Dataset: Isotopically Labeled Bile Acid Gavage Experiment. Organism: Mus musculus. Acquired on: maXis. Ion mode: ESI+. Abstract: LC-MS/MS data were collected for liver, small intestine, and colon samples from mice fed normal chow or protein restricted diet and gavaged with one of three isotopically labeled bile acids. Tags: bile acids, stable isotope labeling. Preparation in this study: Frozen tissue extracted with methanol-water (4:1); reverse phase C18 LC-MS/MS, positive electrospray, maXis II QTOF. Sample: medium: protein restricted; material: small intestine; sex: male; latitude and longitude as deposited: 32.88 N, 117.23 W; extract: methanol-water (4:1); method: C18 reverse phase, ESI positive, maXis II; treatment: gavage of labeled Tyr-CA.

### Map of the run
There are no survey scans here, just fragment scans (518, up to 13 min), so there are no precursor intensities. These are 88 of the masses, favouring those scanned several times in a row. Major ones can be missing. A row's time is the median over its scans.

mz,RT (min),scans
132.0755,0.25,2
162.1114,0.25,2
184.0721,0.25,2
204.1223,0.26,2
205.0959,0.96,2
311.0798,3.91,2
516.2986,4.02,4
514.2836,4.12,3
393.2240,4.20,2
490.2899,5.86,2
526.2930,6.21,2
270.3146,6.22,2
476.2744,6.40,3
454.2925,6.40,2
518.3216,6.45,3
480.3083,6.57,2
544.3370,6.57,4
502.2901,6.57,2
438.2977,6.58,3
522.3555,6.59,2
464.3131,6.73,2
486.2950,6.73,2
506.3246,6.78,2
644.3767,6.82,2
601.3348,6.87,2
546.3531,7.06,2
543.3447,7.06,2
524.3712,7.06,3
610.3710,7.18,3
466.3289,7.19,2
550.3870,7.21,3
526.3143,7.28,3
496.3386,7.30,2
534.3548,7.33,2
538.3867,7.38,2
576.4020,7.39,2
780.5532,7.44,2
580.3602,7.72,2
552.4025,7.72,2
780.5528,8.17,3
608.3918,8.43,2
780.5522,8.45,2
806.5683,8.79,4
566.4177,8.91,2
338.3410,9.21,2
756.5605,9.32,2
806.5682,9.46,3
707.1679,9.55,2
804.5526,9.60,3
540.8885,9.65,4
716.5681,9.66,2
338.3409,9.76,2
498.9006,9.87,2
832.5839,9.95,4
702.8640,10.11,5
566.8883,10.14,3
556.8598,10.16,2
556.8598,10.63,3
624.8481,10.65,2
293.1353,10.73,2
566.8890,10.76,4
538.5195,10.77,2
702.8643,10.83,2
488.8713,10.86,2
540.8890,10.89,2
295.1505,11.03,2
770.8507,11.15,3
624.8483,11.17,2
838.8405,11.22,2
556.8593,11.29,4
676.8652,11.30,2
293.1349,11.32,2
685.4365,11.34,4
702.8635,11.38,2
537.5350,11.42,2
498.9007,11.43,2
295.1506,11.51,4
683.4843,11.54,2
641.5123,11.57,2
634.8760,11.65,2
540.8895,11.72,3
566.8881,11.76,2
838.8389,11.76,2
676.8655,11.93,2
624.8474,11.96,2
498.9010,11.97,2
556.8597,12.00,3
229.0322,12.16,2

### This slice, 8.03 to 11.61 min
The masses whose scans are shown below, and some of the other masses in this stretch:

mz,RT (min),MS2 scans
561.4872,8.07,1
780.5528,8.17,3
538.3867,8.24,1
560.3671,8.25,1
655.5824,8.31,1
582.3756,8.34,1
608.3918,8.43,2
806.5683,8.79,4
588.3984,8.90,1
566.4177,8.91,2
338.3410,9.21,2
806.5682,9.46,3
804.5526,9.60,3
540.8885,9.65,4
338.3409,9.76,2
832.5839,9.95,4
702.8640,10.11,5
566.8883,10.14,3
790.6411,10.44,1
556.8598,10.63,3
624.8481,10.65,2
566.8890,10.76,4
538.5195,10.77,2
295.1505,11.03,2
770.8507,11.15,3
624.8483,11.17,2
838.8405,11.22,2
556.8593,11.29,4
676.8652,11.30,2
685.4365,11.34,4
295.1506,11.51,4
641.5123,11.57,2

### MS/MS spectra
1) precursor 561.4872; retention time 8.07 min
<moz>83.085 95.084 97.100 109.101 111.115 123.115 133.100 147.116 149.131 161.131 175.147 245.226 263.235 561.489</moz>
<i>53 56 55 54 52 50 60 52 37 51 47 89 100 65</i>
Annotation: Small ions: 161.131 C12H17+, 149.131 C11H17+, 147.116 C11H15+, 133.100 C10H13+, 123.115 C9H15+, 109.101 C8H13+, 97.100 C7H13+, 95.084 C7H11+, 83.085 C6H11+. Formula: undetermined. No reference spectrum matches.

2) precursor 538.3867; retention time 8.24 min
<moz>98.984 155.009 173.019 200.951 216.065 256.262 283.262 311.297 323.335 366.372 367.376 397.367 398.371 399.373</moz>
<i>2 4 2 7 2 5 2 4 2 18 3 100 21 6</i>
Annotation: LPE 22:0, C27H56NO7P, [M+H]+; lysophosphatidylethanolamine by its class-specific fragments.
Annotated peaks:
  155.009 = C3H8O5P+
  256.262 = C16H34NO+
  366.372 = C24H48NO+

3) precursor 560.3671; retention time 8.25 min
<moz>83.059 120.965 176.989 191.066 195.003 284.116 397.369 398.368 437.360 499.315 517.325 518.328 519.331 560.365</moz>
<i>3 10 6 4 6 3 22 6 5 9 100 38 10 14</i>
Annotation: Appears at about the same time as scan 2, and the two masses fit one molecule, C27H56NO7P, as [M+H]+ there and [M+Na]+ here. So this ion is probably C27H56NNaO7P+.

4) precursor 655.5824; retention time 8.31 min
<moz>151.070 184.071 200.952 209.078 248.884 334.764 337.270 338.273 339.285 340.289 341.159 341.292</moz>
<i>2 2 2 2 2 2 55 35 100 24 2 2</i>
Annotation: Ion formula C38H80NaO6+; adduct and structure open.

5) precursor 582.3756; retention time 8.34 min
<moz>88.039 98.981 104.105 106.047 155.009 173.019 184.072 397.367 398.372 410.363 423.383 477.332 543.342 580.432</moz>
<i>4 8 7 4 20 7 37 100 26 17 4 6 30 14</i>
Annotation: Ion formula C28H57NO9P+; adduct and structure open. A better scan would help confirm this.

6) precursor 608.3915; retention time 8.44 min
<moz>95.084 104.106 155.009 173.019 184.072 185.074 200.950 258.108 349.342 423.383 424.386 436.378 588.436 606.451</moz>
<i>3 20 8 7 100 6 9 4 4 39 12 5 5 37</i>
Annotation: A weak lead: LPS 24:1, C30H58NO9P, [M+H]+. (p = 0.56).
Annotated peaks:
  104.106 = C5H14NO+
  155.009 = C3H8O5P+
  173.019 = C3H10O6P+
  184.072 = C5H15NO4P+
  258.108 = C8H21NO6P+

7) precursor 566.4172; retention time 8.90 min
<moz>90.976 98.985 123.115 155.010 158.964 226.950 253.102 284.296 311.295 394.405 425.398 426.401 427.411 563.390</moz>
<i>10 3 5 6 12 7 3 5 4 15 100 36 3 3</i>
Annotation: lysophosphatidylethanolamine; LPE 24:0; C29H60NO7P; [M+H]+.
Annotated peaks:
  123.115 = C9H15+
  155.010 = C3H8O5P+

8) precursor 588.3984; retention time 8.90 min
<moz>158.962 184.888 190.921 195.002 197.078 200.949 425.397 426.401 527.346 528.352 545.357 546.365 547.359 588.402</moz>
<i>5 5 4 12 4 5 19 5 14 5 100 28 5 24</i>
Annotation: Elutes with scan 7, and together they fit one molecule, C29H60NO7P, as [M+H]+ there and [M+Na]+ here. The ion is then C29H60NNaO7P+.

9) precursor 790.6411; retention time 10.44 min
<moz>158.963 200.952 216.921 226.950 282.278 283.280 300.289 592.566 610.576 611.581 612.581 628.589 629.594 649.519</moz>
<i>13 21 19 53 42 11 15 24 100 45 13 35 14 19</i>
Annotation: Ion formula C44H88NO10+; adduct and structure open.

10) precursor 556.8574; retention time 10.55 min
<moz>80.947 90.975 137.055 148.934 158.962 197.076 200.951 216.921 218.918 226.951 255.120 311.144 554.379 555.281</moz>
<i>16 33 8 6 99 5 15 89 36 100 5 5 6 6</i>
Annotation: Likely inorganic or metal-containing ion. (p = 0.80)

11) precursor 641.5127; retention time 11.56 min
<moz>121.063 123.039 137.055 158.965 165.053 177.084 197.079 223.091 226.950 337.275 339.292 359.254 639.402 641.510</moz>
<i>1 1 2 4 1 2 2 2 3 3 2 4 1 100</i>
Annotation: Formula: undetermined. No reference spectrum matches.

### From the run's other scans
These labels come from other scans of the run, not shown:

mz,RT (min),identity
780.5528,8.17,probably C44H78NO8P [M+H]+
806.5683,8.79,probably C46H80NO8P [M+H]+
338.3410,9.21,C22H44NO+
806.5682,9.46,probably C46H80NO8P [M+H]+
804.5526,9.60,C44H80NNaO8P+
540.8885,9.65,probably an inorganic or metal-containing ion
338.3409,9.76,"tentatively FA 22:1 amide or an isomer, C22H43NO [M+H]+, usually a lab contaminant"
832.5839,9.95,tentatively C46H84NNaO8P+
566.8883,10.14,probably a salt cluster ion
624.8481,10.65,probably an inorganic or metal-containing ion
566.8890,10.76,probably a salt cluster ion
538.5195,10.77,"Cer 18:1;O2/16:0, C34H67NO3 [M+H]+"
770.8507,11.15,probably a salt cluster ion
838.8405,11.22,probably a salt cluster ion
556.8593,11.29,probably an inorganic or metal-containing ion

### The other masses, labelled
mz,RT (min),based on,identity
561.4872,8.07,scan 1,unlabelled
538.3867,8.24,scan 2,"LPE 22:0, C27H56NO7P [M+H]+"
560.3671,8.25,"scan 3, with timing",probably [M+Na]+ of the molecule that gives 538.3867 (LPE 22:0)
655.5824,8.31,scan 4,probably C38H80NaO6+
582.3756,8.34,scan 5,probably C28H57NO9P+
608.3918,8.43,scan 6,"tentatively LPS 24:1, C30H58NO9P [M+H]+"
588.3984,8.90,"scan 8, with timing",probably [M+Na]+ of the molecule that gives 566.4177 (LPE 24:0)
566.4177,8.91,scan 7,"LPE 24:0, C29H60NO7P [M+H]+"
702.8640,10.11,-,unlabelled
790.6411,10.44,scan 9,probably C44H88NO10+
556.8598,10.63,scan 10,probably an inorganic or metal-containing ion
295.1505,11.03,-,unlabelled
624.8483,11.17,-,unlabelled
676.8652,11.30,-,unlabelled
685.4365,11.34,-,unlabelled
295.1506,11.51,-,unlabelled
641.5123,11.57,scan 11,unlabelled

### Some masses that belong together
- At 8.24 min, 2 masses probably come from one molecule, LPE 22:0 (C27H56NO7P): 538.3867 [M+H]+ and 560.3671 [M+Na]+.
- At 8.91 min, 2 masses probably come from one molecule, LPE 24:0 (C29H60NO7P): 566.4177 [M+H]+ and 588.3984 [M+Na]+.